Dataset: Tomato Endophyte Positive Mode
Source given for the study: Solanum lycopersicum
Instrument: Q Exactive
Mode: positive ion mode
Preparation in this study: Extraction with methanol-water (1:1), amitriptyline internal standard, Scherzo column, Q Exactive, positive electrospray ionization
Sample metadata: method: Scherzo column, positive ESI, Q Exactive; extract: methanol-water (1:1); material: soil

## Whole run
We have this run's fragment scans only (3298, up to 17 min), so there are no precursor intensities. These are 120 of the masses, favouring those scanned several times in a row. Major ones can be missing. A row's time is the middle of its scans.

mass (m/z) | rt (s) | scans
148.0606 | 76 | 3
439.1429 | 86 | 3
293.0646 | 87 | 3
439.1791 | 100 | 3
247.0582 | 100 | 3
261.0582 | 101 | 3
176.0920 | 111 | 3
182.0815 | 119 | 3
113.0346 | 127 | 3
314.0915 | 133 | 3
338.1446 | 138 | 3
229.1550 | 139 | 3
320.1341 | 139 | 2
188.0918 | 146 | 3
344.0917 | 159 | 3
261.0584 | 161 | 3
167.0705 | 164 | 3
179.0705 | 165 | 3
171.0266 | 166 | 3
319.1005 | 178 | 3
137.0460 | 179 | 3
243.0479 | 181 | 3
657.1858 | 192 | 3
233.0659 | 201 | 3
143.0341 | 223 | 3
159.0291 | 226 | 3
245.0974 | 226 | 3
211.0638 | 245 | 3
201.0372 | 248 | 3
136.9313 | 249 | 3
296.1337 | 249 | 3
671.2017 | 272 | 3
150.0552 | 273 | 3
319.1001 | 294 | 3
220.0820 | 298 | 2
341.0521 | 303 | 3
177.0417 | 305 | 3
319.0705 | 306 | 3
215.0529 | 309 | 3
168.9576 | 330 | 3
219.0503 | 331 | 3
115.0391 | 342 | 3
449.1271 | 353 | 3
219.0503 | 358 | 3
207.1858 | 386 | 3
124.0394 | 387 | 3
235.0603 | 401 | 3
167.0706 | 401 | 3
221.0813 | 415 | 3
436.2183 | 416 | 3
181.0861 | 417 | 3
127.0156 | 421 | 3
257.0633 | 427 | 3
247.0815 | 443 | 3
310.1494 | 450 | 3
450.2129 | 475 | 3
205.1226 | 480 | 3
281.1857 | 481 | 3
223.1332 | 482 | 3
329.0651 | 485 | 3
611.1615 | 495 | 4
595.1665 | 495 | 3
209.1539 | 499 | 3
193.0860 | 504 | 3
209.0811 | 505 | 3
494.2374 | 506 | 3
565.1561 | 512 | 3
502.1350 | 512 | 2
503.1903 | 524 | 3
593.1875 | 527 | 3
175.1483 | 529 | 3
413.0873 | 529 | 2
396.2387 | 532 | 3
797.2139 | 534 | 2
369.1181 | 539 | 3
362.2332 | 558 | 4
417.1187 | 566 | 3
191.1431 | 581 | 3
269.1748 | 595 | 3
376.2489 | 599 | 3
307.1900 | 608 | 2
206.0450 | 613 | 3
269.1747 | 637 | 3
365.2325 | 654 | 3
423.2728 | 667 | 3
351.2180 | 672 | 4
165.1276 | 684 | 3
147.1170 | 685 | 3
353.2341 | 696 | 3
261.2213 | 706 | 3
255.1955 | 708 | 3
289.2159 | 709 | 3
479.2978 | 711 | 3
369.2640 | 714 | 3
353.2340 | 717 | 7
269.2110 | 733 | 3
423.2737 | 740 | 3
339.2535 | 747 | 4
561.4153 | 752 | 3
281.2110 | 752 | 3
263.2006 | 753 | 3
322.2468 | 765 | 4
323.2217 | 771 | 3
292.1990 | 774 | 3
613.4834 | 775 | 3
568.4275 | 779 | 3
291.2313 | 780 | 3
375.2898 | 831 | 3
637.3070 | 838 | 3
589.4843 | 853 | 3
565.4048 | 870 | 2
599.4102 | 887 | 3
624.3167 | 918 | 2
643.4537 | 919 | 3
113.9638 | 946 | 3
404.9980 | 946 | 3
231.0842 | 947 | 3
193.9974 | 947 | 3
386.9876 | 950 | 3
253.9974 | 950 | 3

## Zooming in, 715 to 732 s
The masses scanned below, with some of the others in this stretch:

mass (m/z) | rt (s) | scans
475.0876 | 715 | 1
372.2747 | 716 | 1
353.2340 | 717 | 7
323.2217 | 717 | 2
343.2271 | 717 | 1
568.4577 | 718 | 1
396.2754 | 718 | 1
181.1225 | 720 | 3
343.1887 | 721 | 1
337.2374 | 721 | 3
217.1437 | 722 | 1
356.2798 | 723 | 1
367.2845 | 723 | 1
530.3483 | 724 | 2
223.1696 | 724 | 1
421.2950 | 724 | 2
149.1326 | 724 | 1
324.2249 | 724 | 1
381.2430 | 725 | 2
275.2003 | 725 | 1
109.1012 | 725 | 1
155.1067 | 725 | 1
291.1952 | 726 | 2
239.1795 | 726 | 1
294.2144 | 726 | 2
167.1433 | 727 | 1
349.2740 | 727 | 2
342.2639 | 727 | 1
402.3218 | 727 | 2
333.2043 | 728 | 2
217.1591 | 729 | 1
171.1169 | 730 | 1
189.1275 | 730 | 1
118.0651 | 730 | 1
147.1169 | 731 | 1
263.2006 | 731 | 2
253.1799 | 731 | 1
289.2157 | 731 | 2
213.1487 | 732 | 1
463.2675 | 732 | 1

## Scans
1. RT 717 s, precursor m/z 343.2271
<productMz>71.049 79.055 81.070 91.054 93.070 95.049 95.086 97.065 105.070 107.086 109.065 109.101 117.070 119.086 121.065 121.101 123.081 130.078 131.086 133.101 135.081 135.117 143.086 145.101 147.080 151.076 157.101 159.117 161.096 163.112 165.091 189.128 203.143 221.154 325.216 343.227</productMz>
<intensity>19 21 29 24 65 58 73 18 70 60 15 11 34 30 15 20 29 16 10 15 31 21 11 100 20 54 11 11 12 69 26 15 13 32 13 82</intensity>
Ion formula C22H31O3+; adduct and structure open. (p = 1.00).
Assigned peaks: 343.227 C22H31O3+ (precursor) | 325.216 C22H29O2+ (H2O lost) | 221.154 C14H21O2+ | 203.143 C14H19O+ | 189.128 C13H17O+ | 165.091 C10H13O2+ | 163.112 C11H15O+ | 161.096 C11H13O+ | 159.117 C12H15+ | 157.101 C12H13+ | 151.076 C9H11O2+ | 147.080 C10H11O+ | 145.101 C11H13+ | 143.086 C11H11+ | 135.117 C10H15+ | 135.081 C9H11O+ | 133.101 C10H13+ | 131.086 C10H11+ | 130.078 C10H10+• | 123.081 C8H11O+ | 121.101 C9H13+ | 121.065 C8H9O+ | 119.086 C9H11+ | 117.070 C9H9+ | 109.101 C8H13+ | 109.065 C7H9O+ | 107.086 C8H11+ | 105.070 C8H9+ | 97.065 C6H9O+ | 95.086 C7H11+ | 95.049 C6H7O+ | 93.070 C7H9+ | 91.054 C7H7+ | 81.070 C6H9+ | 79.055 C6H7+ | 71.049 C4H7O+

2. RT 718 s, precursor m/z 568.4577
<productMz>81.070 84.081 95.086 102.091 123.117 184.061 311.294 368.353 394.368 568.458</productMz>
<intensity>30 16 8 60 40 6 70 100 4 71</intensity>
Ion formula C33H62NO6+; adduct and structure open. (p = 0.99). Class: Fatty Acyls.
Assigned peaks: 568.458 C33H62NO6+ (precursor) | 394.368 C25H48NO2+ | 368.353 C23H46NO2+ | 311.294 C20H39O2+ | 184.061 C8H10NO4+ | 123.117 C9H15+ | 102.091 C5H12NO+ | 95.086 C7H11+ | 84.081 C5H10N+ | 81.070 C6H9+

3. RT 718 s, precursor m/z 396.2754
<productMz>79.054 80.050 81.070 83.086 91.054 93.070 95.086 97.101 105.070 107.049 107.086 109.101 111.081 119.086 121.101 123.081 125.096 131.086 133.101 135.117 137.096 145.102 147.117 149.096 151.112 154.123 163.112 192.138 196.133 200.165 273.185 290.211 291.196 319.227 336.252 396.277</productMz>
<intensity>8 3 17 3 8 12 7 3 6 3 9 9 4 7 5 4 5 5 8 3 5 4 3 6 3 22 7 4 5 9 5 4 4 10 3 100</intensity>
Ion formula probably C22H38NO5+. This spectrum alone may not be enough to confirm it. (p = 0.62).
Assigned peaks: 396.277 C22H38NO5+ (precursor) | 319.227 C20H31O3+ (C2H7NO2 lost) | 291.196 C18H27O3+ | 290.211 C18H28NO2+ | 200.165 C11H22NO2+ | 196.133 C11H18NO2+ | 192.138 C12H18NO+ | 163.112 C11H15O+ | 154.123 C9H16NO+ | 151.112 C10H15O+ | 149.096 C10H13O+ | 147.117 C11H15+ | 145.102 C11H13+ | 137.096 C9H13O+ | 135.117 C10H15+ | 133.101 C10H13+ | 131.086 C10H11+ | 125.096 C8H13O+ | 123.081 C8H11O+ | 121.101 C9H13+ | 119.086 C9H11+ | 111.081 C7H11O+ | 109.101 C8H13+ | 107.086 C8H11+ | 107.049 C7H7O+ | 105.070 C8H9+ | 97.101 C7H13+ | 95.086 C7H11+ | 93.070 C7H9+ | 91.054 C7H7+ | 83.086 C6H11+ | 81.070 C6H9+ | 79.054 C6H7+

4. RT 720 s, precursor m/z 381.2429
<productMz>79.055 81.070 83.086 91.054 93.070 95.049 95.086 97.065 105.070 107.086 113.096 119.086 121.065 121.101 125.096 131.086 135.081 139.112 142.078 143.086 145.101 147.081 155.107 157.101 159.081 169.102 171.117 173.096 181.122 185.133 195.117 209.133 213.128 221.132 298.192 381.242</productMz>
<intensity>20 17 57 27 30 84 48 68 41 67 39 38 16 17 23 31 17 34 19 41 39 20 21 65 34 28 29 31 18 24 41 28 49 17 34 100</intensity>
Ion formula C25H33O3+; adduct and structure open. (p = 0.98).
Assigned peaks: 381.242 C25H33O3+ (precursor) | 298.192 C20H26O2+• | 221.132 C17H17+ | 213.128 C15H17O+ | 209.133 C16H17+ | 195.117 C15H15+ | 185.133 C14H17+ | 181.122 C11H17O2+ | 173.096 C12H13O+ | 171.117 C13H15+ | 169.102 C13H13+ | 159.081 C11H11O+ | 157.101 C12H13+ | 155.107 C9H15O2+ | 147.081 C10H11O+ | 145.101 C11H13+ | 143.086 C11H11+ | 142.078 C11H10+• | 139.112 C9H15O+ | 135.081 C9H11O+ | 131.086 C10H11+ | 125.096 C8H13O+ | 121.101 C9H13+ | 121.065 C8H9O+ | 119.086 C9H11+ | 113.096 C7H13O+ | 107.086 C8H11+ | 105.070 C8H9+ | 97.065 C6H9O+ | 95.086 C7H11+ | 95.049 C6H7O+ | 93.070 C7H9+ | 91.054 C7H7+ | 83.086 C6H11+ | 81.070 C6H9+ | 79.055 C6H7+

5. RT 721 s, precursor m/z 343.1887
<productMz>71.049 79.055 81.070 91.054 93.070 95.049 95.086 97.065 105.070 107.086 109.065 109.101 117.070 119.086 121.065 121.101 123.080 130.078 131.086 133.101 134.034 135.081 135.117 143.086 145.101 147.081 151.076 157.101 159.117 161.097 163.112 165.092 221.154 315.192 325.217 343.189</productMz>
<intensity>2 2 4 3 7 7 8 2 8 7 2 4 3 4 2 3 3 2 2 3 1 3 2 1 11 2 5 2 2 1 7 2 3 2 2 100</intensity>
Ion formula C19H28NaO4+; adduct and structure open. This ion alone may not settle the call. (p = 0.95).
Assigned peaks: 343.189 C19H28NaO4+ (precursor) | 221.154 C14H21O2+ | 165.092 C10H13O2+ | 163.112 C11H15O+ | 161.097 C11H13O+ | 159.117 C12H15+ | 157.101 C12H13+ | 151.076 C9H11O2+ | 147.081 C10H11O+ | 145.101 C11H13+ | 143.086 C11H11+ | 135.117 C10H15+ | 135.081 C9H11O+ | 133.101 C10H13+ | 131.086 C10H11+ | 130.078 C10H10+• | 123.080 C8H11O+ | 121.101 C9H13+ | 121.065 C8H9O+ | 119.086 C9H11+ | 117.070 C9H9+ | 109.101 C8H13+ | 109.065 C7H9O+ | 107.086 C8H11+ | 105.070 C8H9+ | 97.065 C6H9O+ | 95.086 C7H11+ | 95.049 C6H7O+ | 93.070 C7H9+ | 91.054 C7H7+ | 81.070 C6H9+ | 79.055 C6H7+ | 71.049 C4H7O+

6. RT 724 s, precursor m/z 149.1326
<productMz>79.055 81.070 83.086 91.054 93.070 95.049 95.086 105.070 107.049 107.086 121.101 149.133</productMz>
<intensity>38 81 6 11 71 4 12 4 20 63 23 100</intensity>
Ion formula C11H17+; adduct and structure open. (p = 1.00).
Assigned peaks: 149.133 C11H17+ (precursor) | 121.101 C9H13+ (C2H4 lost) | 107.086 C8H11+ (C3H6 lost) | 105.070 C8H9+ (C3H8 lost) | 95.086 C7H11+ (C4H6 lost) | 93.070 C7H9+ (C4H8 lost) | 91.054 C7H7+ (C4H10 lost) | 83.086 C6H11+ (C5H6 lost) | 81.070 C6H9+ (C5H8 lost) | 79.055 C6H7+ (C5H10 lost)

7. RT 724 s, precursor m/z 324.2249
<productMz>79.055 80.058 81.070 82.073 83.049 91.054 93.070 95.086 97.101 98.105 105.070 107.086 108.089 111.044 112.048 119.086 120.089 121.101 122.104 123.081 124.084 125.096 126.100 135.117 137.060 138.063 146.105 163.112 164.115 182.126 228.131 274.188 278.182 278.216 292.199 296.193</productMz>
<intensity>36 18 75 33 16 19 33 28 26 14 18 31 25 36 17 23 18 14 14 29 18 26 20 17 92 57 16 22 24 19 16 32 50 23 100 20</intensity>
Ion formula C19H31O4+; adduct and structure open. What was isolated is the M+1 isotope of that ion. (p = 0.92)

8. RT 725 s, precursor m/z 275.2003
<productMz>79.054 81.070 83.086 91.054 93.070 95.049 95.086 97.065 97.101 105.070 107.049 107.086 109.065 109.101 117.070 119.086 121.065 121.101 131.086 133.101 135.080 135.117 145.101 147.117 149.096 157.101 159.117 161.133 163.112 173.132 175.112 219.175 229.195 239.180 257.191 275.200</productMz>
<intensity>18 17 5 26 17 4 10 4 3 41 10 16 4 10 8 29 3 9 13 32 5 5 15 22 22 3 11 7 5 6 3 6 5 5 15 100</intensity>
Ion formula C18H27O2+; adduct and structure open. (p = 1.00). Class: Fatty Acyls.
Assigned peaks: 275.200 C18H27O2+ (precursor) | 257.191 C18H25O+ (H2O lost) | 239.180 C18H23+ (2 H2O lost) | 229.195 C17H25+ (CH2O2 lost) | 219.175 C15H23O+ (C3H4O lost) | 175.112 C12H15O+ | 173.132 C13H17+ | 163.112 C11H15O+ | 161.133 C12H17+ | 159.117 C12H15+ | 157.101 C12H13+ | 149.096 C10H13O+ | 147.117 C11H15+ | 145.101 C11H13+ | 135.117 C10H15+ | 135.080 C9H11O+ | 133.101 C10H13+ | 131.086 C10H11+ | 121.101 C9H13+ | 121.065 C8H9O+ | 119.086 C9H11+ | 117.070 C9H9+ | 109.101 C8H13+ | 109.065 C7H9O+ | 107.086 C8H11+ | 107.049 C7H7O+ | 105.070 C8H9+ | 97.101 C7H13+ | 97.065 C6H9O+ | 95.086 C7H11+ | 95.049 C6H7O+ | 93.070 C7H9+ | 91.054 C7H7+ | 83.086 C6H11+ | 81.070 C6H9+ | 79.054 C6H7+

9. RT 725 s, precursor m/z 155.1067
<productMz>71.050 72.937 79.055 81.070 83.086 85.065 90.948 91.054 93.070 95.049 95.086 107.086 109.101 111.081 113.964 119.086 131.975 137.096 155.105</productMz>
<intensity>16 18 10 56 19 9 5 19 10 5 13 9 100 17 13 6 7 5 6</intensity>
Ion formula C9H15O2+; adduct and structure open. (p = 1.00).
Assigned peaks: 155.105 C9H15O2+ (precursor) | 137.096 C9H13O+ (H2O lost) | 119.086 C9H11+ (2 H2O lost) | 111.081 C7H11O+ (C2H4O lost) | 109.101 C8H13+ (CH2O2 lost) | 107.086 C8H11+ (CH4O2 lost) | 95.086 C7H11+ (C2H4O2 lost) | 95.049 C6H7O+ (C3H8O lost) | 93.070 C7H9+ (C2H6O2 lost) | 91.054 C7H7+ | 85.065 C5H9O+ (C4H6O lost) | 83.086 C6H11+ (C3H4O2 lost) | 81.070 C6H9+ (C3H6O2 lost) | 79.055 C6H7+ (C3H8O2 lost) | 71.050 C4H7O+ (C5H8O lost)

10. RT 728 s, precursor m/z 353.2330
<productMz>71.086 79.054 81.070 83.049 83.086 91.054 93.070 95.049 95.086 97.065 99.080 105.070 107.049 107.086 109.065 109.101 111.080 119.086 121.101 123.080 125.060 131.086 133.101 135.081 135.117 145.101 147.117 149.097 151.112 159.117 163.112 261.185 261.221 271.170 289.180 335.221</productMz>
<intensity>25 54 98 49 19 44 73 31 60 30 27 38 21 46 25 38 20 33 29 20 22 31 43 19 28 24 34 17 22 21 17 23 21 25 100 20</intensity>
Ion formula probably C20H33O5+. (p = 0.64).
Assigned peaks: 335.221 C20H31O4+ (H2O lost) | 289.180 C18H25O3+ | 271.170 C18H23O2+ | 261.221 C18H29O+ (C2H4O4 lost) | 261.185 C17H25O2+ (C3H8O3 lost) | 163.112 C11H15O+ | 159.117 C12H15+ | 151.112 C10H15O+ | 149.097 C10H13O+ | 147.117 C11H15+ | 145.101 C11H13+ | 135.117 C10H15+ | 135.081 C9H11O+ | 133.101 C10H13+ | 131.086 C10H11+ | 125.060 C7H9O2+ | 123.080 C8H11O+ | 121.101 C9H13+ | 119.086 C9H11+ | 111.080 C7H11O+ | 109.101 C8H13+ | 109.065 C7H9O+ | 107.086 C8H11+ | 107.049 C7H7O+ | 105.070 C8H9+ | 99.080 C6H11O+ | 97.065 C6H9O+ | 95.086 C7H11+ | 95.049 C6H7O+ | 93.070 C7H9+ | 91.054 C7H7+ | 83.086 C6H11+ | 83.049 C5H7O+ | 81.070 C6H9+ | 79.054 C6H7+ | 71.086 C5H11+

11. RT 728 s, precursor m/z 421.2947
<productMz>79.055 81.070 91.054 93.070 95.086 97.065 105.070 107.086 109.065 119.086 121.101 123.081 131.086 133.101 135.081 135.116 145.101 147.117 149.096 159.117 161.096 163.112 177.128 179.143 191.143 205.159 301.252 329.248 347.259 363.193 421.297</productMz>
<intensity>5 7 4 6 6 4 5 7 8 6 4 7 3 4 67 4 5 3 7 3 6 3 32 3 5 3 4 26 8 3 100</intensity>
Ion formula C25H41O5+; adduct and structure open. (p = 0.92).
Assigned peaks: 421.297 C25H41O5+ (precursor) | 347.259 C22H35O3+ (C3H6O2 lost) | 329.248 C22H33O2+ (C3H8O3 lost) | 301.252 C21H33O+ | 205.159 C14H21O+ | 191.143 C13H19O+ | 179.143 C12H19O+ | 177.128 C12H17O+ | 163.112 C11H15O+ | 161.096 C11H13O+ | 159.117 C12H15+ | 149.096 C10H13O+ | 147.117 C11H15+ | 145.101 C11H13+ | 135.116 C10H15+ | 135.081 C9H11O+ | 133.101 C10H13+ | 131.086 C10H11+ | 123.081 C8H11O+ | 121.101 C9H13+ | 119.086 C9H11+ | 109.065 C7H9O+ | 107.086 C8H11+ | 105.070 C8H9+ | 97.065 C6H9O+ | 95.086 C7H11+ | 93.070 C7H9+ | 91.054 C7H7+ | 81.070 C6H9+ | 79.055 C6H7+

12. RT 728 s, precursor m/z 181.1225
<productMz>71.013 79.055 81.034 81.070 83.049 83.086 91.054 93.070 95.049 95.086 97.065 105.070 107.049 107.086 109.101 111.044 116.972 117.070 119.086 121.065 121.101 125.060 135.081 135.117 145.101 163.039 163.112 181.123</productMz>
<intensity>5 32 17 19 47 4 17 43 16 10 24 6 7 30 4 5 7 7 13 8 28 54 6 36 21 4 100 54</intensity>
Ion formula C11H17O2+; adduct and structure open. (p = 1.00).
Assigned peaks: 181.123 C11H17O2+ (precursor) | 163.112 C11H15O+ (H2O lost) | 145.101 C11H13+ (2 H2O lost) | 135.117 C10H15+ (CH2O2 lost) | 135.081 C9H11O+ (C2H6O lost) | 125.060 C7H9O2+ (C4H8 lost) | 121.101 C9H13+ (C2H4O2 lost) | 121.065 C8H9O+ (C3H8O lost) | 119.086 C9H11+ (C2H6O2 lost) | 117.070 C9H9+ | 111.044 C6H7O2+ (C5H10 lost) | 109.101 C8H13+ (C3H4O2 lost) | 107.086 C8H11+ (C3H6O2 lost) | 107.049 C7H7O+ (C4H10O lost) | 105.070 C8H9+ (C3H8O2 lost) | 97.065 C6H9O+ (C5H8O lost) | 95.086 C7H11+ (C4H6O2 lost) | 95.049 C6H7O+ (C5H10O lost) | 93.070 C7H9+ (C4H8O2 lost) | 91.054 C7H7+ (C4H10O2 lost) | 83.086 C6H11+ (C5H6O2 lost) | 83.049 C5H7O+ (C6H10O lost) | 81.070 C6H9+ | 81.034 C5H5O+ | 79.055 C6H7+ | 71.013 C3H3O2+

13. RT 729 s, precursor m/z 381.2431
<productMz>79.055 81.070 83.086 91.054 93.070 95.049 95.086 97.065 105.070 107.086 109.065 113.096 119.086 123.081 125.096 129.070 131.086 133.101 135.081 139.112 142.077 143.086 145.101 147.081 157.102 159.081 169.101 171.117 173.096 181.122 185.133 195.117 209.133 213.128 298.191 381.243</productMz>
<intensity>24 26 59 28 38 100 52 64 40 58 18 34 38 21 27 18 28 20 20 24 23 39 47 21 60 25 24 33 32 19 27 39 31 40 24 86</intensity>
Level 3: related to the [M+H]+ ion of Drospirenone, CC12CCC(=O)C=C1C1CC1C1C2CCC2(C)C1C1CC1C21CCC(=O)O1, with +CH2 (+14.0157 Da). Ion C25H33O3+, neutral C25H32O3. Treat the relationship as a lead only.
Assigned peaks: 381.243 C25H33O3+ (precursor) | 209.133 C16H17+ | 195.117 C15H15+ | 185.133 C14H17+ | 173.096 C12H13O+ | 171.117 C13H15+ | 169.101 C13H13+ | 159.081 C11H11O+ | 157.102 C12H13+ | 147.081 C10H11O+ | 145.101 C11H13+ | 143.086 C11H11+ | 142.077 C11H10+• | 135.081 C9H11O+ | 133.101 C10H13+ | 131.086 C10H11+ | 129.070 C10H9+ | 123.081 C8H11O+ | 119.086 C9H11+ | 109.065 C7H9O+ | 107.086 C8H11+ | 105.070 C8H9+ | 97.065 C6H9O+ | 95.086 C7H11+ | 95.049 C6H7O+ | 93.070 C7H9+ | 91.054 C7H7+ | 83.086 C6H11+ | 81.070 C6H9+ | 79.055 C6H7+

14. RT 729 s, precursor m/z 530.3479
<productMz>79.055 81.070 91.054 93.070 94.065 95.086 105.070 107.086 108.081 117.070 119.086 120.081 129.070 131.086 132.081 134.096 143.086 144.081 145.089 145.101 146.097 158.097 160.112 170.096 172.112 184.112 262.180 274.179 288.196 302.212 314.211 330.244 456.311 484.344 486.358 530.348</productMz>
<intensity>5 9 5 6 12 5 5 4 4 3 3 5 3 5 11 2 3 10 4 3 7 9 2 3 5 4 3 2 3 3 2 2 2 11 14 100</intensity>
Ion formula probably C31H48NO6+. (p = 0.76).
Assigned peaks: 530.348 C31H48NO6+ (precursor) | 486.358 C30H48NO4+ (CO2 lost) | 484.344 C30H46NO4+ (CH2O2 lost) | 456.311 C28H42NO4+ (C3H6O2 lost) | 330.244 C21H32NO2+ | 314.211 C20H28NO2+ | 302.212 C19H28NO2+ | 288.196 C18H26NO2+ | 262.180 C16H24NO2+ | 184.112 C13H14N+ | 172.112 C12H14N+ | 170.096 C12H12N+ | 160.112 C11H14N+ | 158.097 C11H12N+ | 146.097 C10H12N+ | 145.101 C11H13+ | 145.089 C10H11N+• | 144.081 C10H10N+ | 143.086 C11H11+ | 134.096 C9H12N+ | 132.081 C9H10N+ | 131.086 C10H11+ | 129.070 C10H9+ | 120.081 C8H10N+ | 119.086 C9H11+ | 117.070 C9H9+ | 108.081 C7H10N+ | 107.086 C8H11+ | 105.070 C8H9+ | 95.086 C7H11+ | 94.065 C6H8N+ | 93.070 C7H9+ | 91.054 C7H7+ | 81.070 C6H9+ | 79.055 C6H7+

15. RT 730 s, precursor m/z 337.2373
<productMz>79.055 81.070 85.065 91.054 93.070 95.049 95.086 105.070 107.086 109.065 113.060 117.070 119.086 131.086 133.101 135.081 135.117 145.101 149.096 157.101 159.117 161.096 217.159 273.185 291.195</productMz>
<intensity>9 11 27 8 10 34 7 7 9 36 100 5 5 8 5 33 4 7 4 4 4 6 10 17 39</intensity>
Ion formula C20H33O4+; adduct and structure open. (p = 0.99).
Assigned peaks: 291.195 C18H27O3+ (C2H6O lost) | 273.185 C18H25O2+ | 217.159 C15H21O+ | 161.096 C11H13O+ | 159.117 C12H15+ | 157.101 C12H13+ | 149.096 C10H13O+ | 145.101 C11H13+ | 135.117 C10H15+ | 135.081 C9H11O+ | 133.101 C10H13+ | 131.086 C10H11+ | 119.086 C9H11+ | 117.070 C9H9+ | 113.060 C6H9O2+ | 109.065 C7H9O+ | 107.086 C8H11+ | 105.070 C8H9+ | 95.086 C7H11+ | 95.049 C6H7O+ | 93.070 C7H9+ | 91.054 C7H7+ | 85.065 C5H9O+ | 81.070 C6H9+ | 79.055 C6H7+

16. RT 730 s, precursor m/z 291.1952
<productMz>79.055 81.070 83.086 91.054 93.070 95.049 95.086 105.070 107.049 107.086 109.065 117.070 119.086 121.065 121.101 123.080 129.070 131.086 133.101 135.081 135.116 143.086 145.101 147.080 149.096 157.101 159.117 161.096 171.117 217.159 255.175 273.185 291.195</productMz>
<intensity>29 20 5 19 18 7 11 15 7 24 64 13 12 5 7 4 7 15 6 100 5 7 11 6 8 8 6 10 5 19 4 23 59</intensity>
Ion formula C18H27O3+; adduct and structure open. (p = 1.00).
Assigned peaks: 291.195 C18H27O3+ (precursor) | 273.185 C18H25O2+ (H2O lost) | 255.175 C18H23O+ (2 H2O lost) | 217.159 C15H21O+ (C3H6O2 lost) | 171.117 C13H15+ | 161.096 C11H13O+ | 159.117 C12H15+ | 157.101 C12H13+ | 149.096 C10H13O+ | 147.080 C10H11O+ | 145.101 C11H13+ | 143.086 C11H11+ | 135.116 C10H15+ | 135.081 C9H11O+ | 133.101 C10H13+ | 131.086 C10H11+ | 129.070 C10H9+ | 123.080 C8H11O+ | 121.101 C9H13+ | 121.065 C8H9O+ | 119.086 C9H11+ | 117.070 C9H9+ | 109.065 C7H9O+ | 107.086 C8H11+ | 107.049 C7H7O+ | 105.070 C8H9+ | 95.086 C7H11+ | 95.049 C6H7O+ | 93.070 C7H9+ | 91.054 C7H7+ | 83.086 C6H11+ | 81.070 C6H9+ | 79.055 C6H7+

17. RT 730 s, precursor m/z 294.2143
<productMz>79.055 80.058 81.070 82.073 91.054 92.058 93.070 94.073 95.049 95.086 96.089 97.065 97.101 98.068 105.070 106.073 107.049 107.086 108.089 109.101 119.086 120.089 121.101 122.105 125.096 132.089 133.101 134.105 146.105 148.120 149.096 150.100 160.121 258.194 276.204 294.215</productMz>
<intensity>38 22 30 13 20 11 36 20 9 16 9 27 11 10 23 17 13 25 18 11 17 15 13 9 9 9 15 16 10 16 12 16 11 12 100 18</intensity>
Ion formula C18H29O3+; adduct and structure open. What was isolated is the M+1 isotope of that ion. (p = 0.98)

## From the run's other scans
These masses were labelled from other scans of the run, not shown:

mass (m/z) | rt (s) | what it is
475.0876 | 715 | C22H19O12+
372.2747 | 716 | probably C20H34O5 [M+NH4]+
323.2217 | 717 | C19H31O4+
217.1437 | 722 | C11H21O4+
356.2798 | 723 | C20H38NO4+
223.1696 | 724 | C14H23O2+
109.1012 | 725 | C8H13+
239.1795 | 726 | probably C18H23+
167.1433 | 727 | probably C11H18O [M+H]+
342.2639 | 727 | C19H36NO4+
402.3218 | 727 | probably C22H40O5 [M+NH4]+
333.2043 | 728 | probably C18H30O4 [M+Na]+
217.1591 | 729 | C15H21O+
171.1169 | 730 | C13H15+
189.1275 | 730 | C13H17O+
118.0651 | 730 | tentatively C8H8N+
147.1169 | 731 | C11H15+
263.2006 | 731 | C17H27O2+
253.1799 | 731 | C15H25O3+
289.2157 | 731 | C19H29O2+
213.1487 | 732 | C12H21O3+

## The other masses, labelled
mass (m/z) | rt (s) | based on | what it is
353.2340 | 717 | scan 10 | tentatively C20H33O5+
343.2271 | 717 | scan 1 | C22H31O3+
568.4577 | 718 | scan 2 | C33H62NO6+
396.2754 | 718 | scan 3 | tentatively C22H38NO5+
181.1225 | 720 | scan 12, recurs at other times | C11H17O2+ (perhaps background, or a peak's tail)
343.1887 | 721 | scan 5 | probably C19H28NaO4+
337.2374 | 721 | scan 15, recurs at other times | C20H33O4+ (perhaps background, or a peak's tail)
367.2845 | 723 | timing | probably [M+H-H2O]+ of the molecule that gives 402.3218 (C22H40O5)
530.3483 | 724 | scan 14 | tentatively C31H48NO6+
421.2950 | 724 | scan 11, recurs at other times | C25H41O5+ (perhaps background, or a peak's tail)
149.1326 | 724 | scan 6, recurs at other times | C11H17+ (perhaps background, or a peak's tail)
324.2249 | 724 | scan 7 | perhaps an isotope peak of C19H31O4+
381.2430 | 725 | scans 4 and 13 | probably C25H32O3 [M+H]+
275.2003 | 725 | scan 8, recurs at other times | C18H27O2+ (perhaps background, or a peak's tail)
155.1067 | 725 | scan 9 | C9H15O2+
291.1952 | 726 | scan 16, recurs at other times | C18H27O3+ (perhaps background, or a peak's tail)
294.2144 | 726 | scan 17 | perhaps an isotope peak of C18H29O3+
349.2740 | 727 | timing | probably [M+H-2H2O]+ of the molecule that gives 402.3218 (C22H40O5)
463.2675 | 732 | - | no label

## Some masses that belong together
- At 727 s, 3 masses probably come from one molecule, C22H40O5: 402.3218 [M+NH4]+, 367.2845 [M+H-H2O]+ and 349.2740 [M+H-2H2O]+.